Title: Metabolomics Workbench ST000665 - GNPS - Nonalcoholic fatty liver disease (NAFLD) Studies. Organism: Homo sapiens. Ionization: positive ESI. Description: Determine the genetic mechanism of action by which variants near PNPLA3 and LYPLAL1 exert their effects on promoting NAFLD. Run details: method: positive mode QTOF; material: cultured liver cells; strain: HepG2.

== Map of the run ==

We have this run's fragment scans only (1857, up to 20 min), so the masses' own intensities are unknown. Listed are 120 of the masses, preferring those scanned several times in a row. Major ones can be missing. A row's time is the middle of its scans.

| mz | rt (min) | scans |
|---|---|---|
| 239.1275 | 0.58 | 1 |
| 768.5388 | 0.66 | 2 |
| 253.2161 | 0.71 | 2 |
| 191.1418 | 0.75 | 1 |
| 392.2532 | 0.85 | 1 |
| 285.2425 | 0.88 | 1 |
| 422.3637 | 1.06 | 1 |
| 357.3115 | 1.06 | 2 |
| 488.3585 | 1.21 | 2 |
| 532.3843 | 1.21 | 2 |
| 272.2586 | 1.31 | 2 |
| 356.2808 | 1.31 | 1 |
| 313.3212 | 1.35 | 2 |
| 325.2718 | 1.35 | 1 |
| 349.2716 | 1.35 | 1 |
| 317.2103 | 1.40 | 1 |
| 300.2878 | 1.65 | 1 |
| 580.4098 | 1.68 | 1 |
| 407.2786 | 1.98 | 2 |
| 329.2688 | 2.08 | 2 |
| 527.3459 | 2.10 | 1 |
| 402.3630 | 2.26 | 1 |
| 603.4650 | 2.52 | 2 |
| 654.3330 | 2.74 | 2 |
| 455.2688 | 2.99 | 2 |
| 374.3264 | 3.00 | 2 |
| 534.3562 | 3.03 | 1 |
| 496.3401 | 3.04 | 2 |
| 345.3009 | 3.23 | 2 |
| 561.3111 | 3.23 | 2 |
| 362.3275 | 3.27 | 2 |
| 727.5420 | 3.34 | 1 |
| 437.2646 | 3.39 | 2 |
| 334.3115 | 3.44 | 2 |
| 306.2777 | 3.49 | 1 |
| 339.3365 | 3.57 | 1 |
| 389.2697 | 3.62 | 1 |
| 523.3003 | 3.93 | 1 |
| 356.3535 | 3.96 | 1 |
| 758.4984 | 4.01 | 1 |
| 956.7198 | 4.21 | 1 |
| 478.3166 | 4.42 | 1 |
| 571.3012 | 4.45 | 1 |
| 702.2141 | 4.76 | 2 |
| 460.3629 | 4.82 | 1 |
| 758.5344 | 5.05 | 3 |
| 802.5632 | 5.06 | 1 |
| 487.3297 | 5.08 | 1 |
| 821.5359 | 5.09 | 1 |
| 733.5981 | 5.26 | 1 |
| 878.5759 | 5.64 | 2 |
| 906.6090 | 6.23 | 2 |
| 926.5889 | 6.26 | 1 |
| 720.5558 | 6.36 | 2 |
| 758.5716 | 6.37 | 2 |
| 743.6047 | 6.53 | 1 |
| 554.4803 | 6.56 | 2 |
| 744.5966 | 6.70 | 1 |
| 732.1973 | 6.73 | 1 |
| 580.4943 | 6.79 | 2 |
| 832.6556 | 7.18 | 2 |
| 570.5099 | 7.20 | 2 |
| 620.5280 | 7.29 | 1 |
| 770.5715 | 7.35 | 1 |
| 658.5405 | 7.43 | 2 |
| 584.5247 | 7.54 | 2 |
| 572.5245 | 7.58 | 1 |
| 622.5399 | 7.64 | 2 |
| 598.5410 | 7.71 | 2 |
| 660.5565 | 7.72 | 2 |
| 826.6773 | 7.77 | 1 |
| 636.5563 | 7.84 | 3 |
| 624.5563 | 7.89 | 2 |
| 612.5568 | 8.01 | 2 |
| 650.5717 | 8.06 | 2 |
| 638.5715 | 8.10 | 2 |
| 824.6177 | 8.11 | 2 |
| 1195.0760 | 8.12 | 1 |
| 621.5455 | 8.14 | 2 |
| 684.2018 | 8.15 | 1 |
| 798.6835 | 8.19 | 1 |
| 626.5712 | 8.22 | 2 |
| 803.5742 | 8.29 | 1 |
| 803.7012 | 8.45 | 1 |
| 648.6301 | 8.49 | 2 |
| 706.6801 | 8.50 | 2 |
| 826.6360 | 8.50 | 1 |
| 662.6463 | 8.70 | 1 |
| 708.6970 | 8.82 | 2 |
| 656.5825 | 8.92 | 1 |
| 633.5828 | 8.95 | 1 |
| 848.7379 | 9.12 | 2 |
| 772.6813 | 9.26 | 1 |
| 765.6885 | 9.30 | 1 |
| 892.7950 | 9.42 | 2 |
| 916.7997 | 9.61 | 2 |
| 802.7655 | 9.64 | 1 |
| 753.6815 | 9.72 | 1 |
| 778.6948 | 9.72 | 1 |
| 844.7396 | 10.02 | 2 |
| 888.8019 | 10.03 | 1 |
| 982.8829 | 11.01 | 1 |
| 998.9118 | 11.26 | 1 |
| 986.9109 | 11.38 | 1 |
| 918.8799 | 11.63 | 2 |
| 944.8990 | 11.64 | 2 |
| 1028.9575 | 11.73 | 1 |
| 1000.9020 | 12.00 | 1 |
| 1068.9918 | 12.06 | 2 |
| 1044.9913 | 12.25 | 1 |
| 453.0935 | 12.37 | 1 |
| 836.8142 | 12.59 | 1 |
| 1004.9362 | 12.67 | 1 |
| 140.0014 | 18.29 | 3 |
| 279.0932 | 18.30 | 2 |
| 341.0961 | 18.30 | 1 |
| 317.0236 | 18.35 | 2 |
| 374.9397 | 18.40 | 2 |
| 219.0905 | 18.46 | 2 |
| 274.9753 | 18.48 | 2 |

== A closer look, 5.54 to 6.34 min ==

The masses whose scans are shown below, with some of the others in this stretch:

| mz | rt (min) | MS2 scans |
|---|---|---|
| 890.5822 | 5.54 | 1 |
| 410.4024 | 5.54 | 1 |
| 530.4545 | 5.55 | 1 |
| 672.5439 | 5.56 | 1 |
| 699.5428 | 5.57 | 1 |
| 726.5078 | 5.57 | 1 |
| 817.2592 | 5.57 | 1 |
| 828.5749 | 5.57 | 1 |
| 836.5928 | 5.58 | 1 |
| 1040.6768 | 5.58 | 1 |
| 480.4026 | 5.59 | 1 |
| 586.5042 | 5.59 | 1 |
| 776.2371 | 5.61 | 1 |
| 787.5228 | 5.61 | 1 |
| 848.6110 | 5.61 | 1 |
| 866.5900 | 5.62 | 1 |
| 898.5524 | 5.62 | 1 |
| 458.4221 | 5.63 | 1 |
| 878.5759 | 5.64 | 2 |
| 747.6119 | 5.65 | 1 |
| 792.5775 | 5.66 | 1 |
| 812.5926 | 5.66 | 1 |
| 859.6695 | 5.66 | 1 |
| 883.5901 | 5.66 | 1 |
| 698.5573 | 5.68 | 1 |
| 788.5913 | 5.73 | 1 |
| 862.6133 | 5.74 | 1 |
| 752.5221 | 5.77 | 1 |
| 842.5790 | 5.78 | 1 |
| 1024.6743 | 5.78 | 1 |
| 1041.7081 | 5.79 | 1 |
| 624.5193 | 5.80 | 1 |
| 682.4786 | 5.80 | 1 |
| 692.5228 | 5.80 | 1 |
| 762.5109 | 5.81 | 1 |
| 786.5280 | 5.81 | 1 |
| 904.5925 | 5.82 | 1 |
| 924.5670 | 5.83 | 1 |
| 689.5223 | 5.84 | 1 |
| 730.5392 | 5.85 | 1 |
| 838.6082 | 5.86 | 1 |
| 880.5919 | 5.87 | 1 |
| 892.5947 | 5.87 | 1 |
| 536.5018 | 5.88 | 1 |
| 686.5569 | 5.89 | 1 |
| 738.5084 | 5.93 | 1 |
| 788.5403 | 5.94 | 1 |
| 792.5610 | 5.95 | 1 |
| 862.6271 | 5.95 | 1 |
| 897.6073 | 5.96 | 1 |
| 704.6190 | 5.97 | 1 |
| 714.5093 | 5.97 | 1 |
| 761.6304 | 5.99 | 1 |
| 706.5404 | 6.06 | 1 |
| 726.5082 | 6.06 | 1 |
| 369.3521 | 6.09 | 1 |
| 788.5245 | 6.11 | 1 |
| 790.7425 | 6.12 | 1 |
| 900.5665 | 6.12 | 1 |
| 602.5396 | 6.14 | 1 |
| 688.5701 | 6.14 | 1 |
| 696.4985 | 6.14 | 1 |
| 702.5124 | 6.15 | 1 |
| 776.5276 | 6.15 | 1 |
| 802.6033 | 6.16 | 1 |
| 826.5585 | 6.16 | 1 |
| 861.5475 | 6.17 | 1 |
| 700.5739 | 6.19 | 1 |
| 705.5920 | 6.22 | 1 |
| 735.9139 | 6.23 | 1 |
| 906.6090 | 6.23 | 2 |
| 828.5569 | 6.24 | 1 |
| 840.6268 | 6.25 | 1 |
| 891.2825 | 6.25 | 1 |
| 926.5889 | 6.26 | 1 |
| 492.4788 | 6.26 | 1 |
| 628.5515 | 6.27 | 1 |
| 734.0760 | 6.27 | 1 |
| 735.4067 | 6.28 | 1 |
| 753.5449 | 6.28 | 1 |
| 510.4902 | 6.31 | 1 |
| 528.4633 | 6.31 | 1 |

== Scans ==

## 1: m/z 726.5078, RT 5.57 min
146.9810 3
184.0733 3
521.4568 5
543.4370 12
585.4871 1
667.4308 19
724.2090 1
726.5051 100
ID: Lipid PC 30:1 (C38H74NO8P, [M+Na]+); chains and positions are not fixed. (p = 0.98)

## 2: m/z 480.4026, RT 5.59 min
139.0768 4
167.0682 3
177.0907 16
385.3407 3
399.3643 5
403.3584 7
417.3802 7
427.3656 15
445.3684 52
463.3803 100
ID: Assigned product ions: 463.3803 C29H51O4+, 445.3684 C29H49O3+, 403.3584 C27H47O2+, 177.0907 C11H13O2+. Ion C29H54NO4+, likely [M+NH4]+ of C29H50O4; structure open. (p = 0.99).
Possible structures for C29H50O4 [M+NH4]+ (probability):
  0.16 CC1=C(CCC(C)(O)CCCC(C)CCCC(C)CCCC(C)C)C(=O)C2(C)OC2(C)C1=O
  0.15 Alpha-Tocospiro A, CC(=O)C1(O)C(C)=C(C)C(=O)C12CCC(C)(CCCC(C)CCCC(C)CCCC(C)C)O2
  0.10 CC1=C(C)C(=O)C2(CCC(C)(O)CCCC(C)CCCC(C)CCCC(C)C)OC2(C)C1=O
  0.07 CC1=C2CCC(C)(CCCC(C)CCCC(C)CCCC(C)C)OC23OC3(C)C(C)(O)C1=O
  0.05 CC(=O)C12OC(C)(CCCC(C)CCCC(C)CCCC(C)C)CCC1(O)C(=O)C(C)=C2C
  0.47 not listed

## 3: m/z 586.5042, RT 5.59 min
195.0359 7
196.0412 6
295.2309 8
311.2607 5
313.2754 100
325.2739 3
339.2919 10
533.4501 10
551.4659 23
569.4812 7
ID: Tentative composition C34H68NO6+. (p = 0.79)

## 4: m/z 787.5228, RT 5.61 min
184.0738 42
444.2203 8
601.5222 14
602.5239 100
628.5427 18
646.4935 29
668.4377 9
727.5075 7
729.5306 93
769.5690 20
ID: A weak lead: PS 35:4, C41H72NO10P, [M+NH4]+.

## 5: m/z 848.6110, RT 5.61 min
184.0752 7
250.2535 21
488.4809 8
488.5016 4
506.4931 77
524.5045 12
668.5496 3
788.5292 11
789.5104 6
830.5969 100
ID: Ion C45H86NO13+, likely [M+H]+ of C45H85NO13; structure open. (p = 0.97) Class: Sphingolipids.

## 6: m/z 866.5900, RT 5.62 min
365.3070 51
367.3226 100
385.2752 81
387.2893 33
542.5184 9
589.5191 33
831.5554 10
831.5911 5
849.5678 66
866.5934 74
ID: Assigned ions: 849.5678 C48H82O10P+, 831.5554 C48H80O9P+, 589.5191 C38H69O4+, 387.2893 C25H39O3+, 367.3226 C23H43O3+, 365.3070 C23H41O3+. Ion C48H85NO10P+, likely [M+NH4]+ of C48H81O10P; structure open. (p = 0.77)

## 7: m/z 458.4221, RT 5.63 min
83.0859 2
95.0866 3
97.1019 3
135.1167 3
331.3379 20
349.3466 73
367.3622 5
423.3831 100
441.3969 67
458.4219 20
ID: Fragment formulas: 423.3831 C27H51O3+, 349.3466 C24H45O+. Lipid MG 24:1 (C27H52O4, [M+NH4]+); chains and positions are not fixed. (p = 0.91)

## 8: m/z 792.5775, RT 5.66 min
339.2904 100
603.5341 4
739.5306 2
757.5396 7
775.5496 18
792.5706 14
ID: Ion C42H83NO10P+, likely [M+NH4]+ of C42H79O10P; structure open. (p = 0.97) Class: Glycerophospholipids.

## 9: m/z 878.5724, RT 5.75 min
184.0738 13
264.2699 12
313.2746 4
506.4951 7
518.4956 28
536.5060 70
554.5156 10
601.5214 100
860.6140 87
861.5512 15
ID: The ion is C45H85NO13P+. (p = 0.92) Class: Glycerophospholipids.

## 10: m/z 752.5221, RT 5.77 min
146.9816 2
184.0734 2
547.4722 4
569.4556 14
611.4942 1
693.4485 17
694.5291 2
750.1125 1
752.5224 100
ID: Ion C40H76NNaO8P+, likely [M+Na]+ of C40H76NO8P; structure open. (p = 0.98) Class: Glycerophospholipids.

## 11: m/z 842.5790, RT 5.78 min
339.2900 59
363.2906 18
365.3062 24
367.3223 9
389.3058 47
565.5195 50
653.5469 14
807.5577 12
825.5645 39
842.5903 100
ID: Level 3: PI 33:0 | C42H81O13P | [M+NH4]+.

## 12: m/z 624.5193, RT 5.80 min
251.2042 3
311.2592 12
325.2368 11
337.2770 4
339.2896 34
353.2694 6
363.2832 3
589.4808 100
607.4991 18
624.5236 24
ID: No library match. Formula candidates: C37H70NO6+ 0.65. The first would be C37H66O6 as [M+NH4]+. Losses from the precursor: H2O + NH3 to 589.4808.

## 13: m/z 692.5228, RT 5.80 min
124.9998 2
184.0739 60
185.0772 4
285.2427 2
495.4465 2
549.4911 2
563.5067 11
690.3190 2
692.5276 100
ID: Fragment formulas: 563.5067 C36H67O4+, 184.0739 C5H15NO4P+. PC 29:0, C37H74NO8P, [M+H]+; phosphatidylcholine by its class-specific fragments.

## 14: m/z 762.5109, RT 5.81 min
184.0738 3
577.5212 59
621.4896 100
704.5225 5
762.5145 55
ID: phosphatidylethanolamine; PE 38:7; C43H72NO8P; [M+H]+.

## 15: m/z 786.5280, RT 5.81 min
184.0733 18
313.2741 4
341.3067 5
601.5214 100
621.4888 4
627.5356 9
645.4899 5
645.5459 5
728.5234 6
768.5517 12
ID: Fragments are those of a phosphatidylserine. Mass fits PS 36:3, C42H76NO10P, as [M+H]+.

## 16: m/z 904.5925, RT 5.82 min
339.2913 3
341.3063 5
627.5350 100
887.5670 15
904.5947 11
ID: Level 3: PI 38:4 | C47H83O13P | [M+NH4]+.

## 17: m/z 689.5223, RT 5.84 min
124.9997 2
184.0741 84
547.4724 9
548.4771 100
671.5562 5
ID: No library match. Formula candidates: C37H74N2O7P+ 0.21.

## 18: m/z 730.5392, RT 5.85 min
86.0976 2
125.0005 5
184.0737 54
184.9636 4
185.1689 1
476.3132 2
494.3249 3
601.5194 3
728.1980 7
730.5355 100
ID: Comes out with scan 10, and the two masses fit one molecule, C40H76NO8P, as [M+Na]+ there and [M+H]+ here. Assigned product ions: 184.0737 C5H15NO4P+, 125.0005 C2H6O4P+. [M+H]+ of PC 32:2, C40H76NO8P (rule-based lipid annotation). Only the total of carbons and double bonds is known.

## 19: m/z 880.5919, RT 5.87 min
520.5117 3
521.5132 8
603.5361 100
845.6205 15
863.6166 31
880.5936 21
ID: Fragments are those of a phosphatidylinositol. Mass fits PI 36:2, C45H83O13P, as [M+NH4]+.

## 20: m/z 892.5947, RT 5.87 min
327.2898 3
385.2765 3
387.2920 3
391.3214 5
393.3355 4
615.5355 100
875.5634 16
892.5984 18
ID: Fragment formulas: 875.5634 C46H84O13P+, 615.5355 C40H71O4+, 391.3214 C25H43O3+. Level 3: PI 37:3 | C46H83O13P | [M+NH4]+.

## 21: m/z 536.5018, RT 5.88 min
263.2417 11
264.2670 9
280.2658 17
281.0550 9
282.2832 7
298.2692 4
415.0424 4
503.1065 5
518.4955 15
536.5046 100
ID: Fragments: 518.4955 C34H64NO2+, 280.2658 C18H34NO+. Ion C34H66NO3+, likely [M+H]+ of C34H65NO3; structure open.

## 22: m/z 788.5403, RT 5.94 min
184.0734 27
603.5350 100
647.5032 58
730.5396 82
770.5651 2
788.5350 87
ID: PS 36:2, C42H78NO10P, [M+H]+; phosphatidylserine by its class-specific fragments.

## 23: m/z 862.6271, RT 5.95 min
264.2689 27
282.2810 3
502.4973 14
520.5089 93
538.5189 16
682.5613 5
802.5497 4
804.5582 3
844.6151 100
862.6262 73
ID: The precursor loses H2O (water) to 844.6151, C6H12O6 (a hexose) to 682.5613. Diagnostic: 264.2689 d18:1 sphingoid base. Hex2Cer 18:1;O2/16:0, C46H87NO13, [M+H]+ (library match). Compound class: dihexosylceramide.

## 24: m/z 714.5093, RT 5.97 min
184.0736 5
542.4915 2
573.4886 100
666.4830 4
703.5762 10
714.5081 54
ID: Lipid: PE 34:3 (C39H72NO8P, [M+H]+).

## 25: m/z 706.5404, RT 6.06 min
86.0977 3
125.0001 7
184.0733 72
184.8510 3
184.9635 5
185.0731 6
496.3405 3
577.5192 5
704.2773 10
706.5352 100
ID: Assigned ions: 577.5192 C37H69O4+, 184.0733 C5H15NO4P+, 125.0001 C2H6O4P+. Fragments are those of a phosphatidylcholine. Mass fits PC 30:0, C38H76NO8P, as [M+H]+.

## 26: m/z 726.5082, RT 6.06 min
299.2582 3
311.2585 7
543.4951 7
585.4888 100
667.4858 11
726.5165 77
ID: Fragments: 585.4888 C38H65O4+, 311.2585 C19H35O3+. Lipid: PE 35:4 (C40H72NO8P, [M+H]+). Sum composition; the individual chains are not resolved.

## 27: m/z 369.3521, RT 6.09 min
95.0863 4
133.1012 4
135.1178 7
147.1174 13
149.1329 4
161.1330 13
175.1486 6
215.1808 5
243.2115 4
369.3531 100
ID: Assigned product ions: 161.1330 C12H17+, 147.1174 C11H15+, 135.1178 C10H15+. The ion is C27H45+. (p = 1.00) Class: Steroids and steroid derivatives.

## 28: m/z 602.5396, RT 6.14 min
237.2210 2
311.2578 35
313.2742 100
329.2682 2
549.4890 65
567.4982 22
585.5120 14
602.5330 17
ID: Tentative composition C35H72NO6+.

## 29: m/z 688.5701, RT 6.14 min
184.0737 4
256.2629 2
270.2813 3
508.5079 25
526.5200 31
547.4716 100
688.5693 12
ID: The ion is C39H78NO8+.

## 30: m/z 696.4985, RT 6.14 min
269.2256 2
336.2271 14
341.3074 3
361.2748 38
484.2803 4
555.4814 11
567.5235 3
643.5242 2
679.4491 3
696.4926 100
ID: The ion is C39H71NO7P+. (p = 0.99) Class: Glycerophospholipids.

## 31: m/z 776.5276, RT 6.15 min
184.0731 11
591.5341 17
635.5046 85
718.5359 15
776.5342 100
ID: Precursor ion composition C44H75NO8P+; no structure assigned.

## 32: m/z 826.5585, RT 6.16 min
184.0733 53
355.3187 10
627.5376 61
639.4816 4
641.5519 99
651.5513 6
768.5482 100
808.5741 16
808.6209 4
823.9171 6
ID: Assigned product ions: 651.5513 C40H76O4P+, 641.5519 C42H73O4+, 627.5376 C41H71O4+, 355.3187 C22H43O3+. Fragments are those of a phosphatidylserine. Mass fits PS 39:4, C45H80NO10P, as [M+H]+.

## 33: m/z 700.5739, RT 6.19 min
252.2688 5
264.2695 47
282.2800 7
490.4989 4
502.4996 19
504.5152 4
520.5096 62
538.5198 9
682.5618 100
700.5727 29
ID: Assigned product ions: 682.5618 C40H76NO7+, 520.5096 C34H66NO2+. HexCer 18:1;O2/16:0, C40H77NO8, [M+H]+; hexosylceramide by its class-specific fragments.

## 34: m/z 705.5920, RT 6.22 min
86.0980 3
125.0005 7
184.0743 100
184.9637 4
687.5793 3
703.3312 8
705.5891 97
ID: sphingomyelin; SM 34:0;O2; C39H81N2O6P; [M+H]+. Sum composition; the individual chains are not resolved.

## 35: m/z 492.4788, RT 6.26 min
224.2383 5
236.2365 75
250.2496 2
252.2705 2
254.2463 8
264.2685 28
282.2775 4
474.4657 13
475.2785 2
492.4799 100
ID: The ion is C32H62NO2+. (p = 1.00) Class: Sphingolipids.

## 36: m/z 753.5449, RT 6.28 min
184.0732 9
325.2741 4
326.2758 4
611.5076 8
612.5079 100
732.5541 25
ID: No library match. Formula candidates: C43H78O8P+ 0.10.

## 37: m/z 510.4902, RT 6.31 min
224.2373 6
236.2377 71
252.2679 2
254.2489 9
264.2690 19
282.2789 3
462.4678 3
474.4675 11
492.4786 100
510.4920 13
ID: Fragment formulas: 492.4786 C32H62NO2+, 474.4675 C32H60NO+, 264.2690 C18H34N+, 254.2489 C16H32NO+, 236.2377 C16H30N+, 224.2373 C15H30N+. A weak lead: Cer 32:1;O2, C32H63NO3, [M+H]+. (p = 0.65)

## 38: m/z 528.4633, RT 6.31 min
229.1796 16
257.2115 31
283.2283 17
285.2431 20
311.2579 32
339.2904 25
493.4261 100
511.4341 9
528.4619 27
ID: diacylglycerol; DG 28:1; C31H58O5; [M+NH4]+.

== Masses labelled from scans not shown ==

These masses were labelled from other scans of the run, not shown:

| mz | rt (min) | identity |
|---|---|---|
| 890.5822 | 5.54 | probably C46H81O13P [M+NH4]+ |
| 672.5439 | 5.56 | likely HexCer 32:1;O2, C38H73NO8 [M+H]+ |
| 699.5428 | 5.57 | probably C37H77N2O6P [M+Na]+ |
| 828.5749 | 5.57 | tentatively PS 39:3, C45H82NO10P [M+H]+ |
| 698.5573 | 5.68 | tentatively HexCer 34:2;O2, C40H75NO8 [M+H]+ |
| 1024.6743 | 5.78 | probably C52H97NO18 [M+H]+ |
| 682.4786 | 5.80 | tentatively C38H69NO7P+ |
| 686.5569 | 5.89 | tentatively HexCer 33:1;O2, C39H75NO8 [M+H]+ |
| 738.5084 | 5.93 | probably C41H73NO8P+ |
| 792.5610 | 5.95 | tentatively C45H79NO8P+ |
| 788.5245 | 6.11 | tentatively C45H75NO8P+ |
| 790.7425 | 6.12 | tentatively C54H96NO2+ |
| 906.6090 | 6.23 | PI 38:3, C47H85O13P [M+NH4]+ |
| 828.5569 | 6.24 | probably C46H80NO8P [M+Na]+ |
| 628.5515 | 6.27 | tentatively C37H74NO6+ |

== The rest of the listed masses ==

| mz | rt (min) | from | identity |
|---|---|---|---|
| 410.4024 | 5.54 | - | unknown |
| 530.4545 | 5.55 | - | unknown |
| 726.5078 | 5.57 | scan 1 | PC 30:1, C38H74NO8P [M+Na]+ |
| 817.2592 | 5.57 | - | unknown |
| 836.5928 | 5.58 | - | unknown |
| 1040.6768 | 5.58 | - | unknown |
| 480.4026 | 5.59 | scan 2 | probably C29H50O4 [M+NH4]+ |
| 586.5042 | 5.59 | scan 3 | tentatively C34H68NO6+ |
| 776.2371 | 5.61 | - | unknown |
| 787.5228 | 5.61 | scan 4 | tentatively PS 35:4, C41H72NO10P [M+NH4]+ |
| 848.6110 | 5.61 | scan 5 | probably C45H85NO13 [M+H]+ |
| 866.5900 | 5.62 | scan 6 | probably C48H81O10P [M+NH4]+ |
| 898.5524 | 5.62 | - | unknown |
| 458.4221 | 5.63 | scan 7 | MG 24:1, C27H52O4 [M+NH4]+ |
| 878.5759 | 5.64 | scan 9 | C45H85NO13P+ |
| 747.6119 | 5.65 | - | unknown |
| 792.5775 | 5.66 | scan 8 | probably C42H79O10P [M+NH4]+ |
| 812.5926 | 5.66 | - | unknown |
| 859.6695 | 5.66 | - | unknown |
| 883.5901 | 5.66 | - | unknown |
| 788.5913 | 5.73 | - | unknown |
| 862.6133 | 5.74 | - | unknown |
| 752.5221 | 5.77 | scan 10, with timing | probably [M+Na]+ of the molecule that gives 730.5392 (PC 32:2) |
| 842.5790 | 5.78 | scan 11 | PI 33:0, C42H81O13P [M+NH4]+ |
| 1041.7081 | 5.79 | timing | probably [M+NH4]+ of the molecule that gives 1024.6743 (C52H97NO18) |
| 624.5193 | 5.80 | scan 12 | unknown |
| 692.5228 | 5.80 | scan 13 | PC 29:0, C37H74NO8P [M+H]+ |
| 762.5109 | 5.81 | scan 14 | PE 38:7, C43H72NO8P [M+H]+ |
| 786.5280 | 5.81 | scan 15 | PS 36:3, C42H76NO10P [M+H]+ |
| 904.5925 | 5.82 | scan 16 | PI 38:4, C47H83O13P [M+NH4]+ |
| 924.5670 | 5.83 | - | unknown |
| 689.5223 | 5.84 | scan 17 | unknown |
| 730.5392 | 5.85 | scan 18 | PC 32:2, C40H76NO8P [M+H]+ |
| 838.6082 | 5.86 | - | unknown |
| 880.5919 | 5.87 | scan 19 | PI 36:2, C45H83O13P [M+NH4]+ |
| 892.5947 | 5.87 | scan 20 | PI 37:3, C46H83O13P [M+NH4]+ |
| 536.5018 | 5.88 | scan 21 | probably C34H65NO3 [M+H]+ |
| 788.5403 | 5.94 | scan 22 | PS 36:2, C42H78NO10P [M+H]+ |
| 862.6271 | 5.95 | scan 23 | putatively Hex2Cer 18:1;O2/16:0, C46H87NO13 [M+H]+ |
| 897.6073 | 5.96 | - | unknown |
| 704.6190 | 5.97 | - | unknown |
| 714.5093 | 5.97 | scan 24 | PE 34:3, C39H72NO8P [M+H]+ |
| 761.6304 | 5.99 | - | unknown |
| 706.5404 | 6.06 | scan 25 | PC 30:0, C38H76NO8P [M+H]+ |
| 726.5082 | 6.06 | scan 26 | PE 35:4, C40H72NO8P [M+H]+ |
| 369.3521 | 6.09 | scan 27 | C27H45+ |
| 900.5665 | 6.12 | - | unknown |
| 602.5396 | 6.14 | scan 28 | tentatively C35H72NO6+ |
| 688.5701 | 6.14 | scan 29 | probably C39H78NO8+ |
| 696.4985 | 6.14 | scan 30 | C39H71NO7P+ |
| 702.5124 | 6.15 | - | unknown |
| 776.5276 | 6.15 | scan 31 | C44H75NO8P+ |
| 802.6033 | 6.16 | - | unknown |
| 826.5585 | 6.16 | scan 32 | PS 39:4, C45H80NO10P [M+H]+ |
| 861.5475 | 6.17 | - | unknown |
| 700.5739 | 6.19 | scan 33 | HexCer 18:1;O2/16:0, C40H77NO8 [M+H]+ |
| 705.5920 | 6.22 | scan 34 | SM 34:0;O2, C39H81N2O6P [M+H]+ |
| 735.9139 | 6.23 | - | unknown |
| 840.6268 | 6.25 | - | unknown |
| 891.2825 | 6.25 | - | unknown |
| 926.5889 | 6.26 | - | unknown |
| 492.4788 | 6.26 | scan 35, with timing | probably [M+H-H2O]+ of the molecule that gives 510.4902 (tentatively Cer 32:1;O2) |
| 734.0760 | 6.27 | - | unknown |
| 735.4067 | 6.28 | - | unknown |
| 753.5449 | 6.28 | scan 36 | unknown |
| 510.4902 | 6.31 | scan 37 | tentatively Cer 32:1;O2, C32H63NO3 [M+H]+ |
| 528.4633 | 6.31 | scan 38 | DG 28:1, C31H58O5 [M+NH4]+ |

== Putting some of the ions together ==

- At 5.78 min, 2 masses probably come from one molecule, C52H97NO18: 1024.6743 [M+H]+ and 1041.7081 [M+NH4]+.
- At 5.85 min, 2 masses probably come from one molecule, PC 32:2 (C40H76NO8P): 730.5392 [M+H]+ and 752.5221 [M+Na]+.
- At 6.31 min, 2 masses probably come from one molecule, tentatively Cer 32:1;O2 (C32H63NO3): 510.4902 [M+H]+ and 492.4788 [M+H-H2O]+.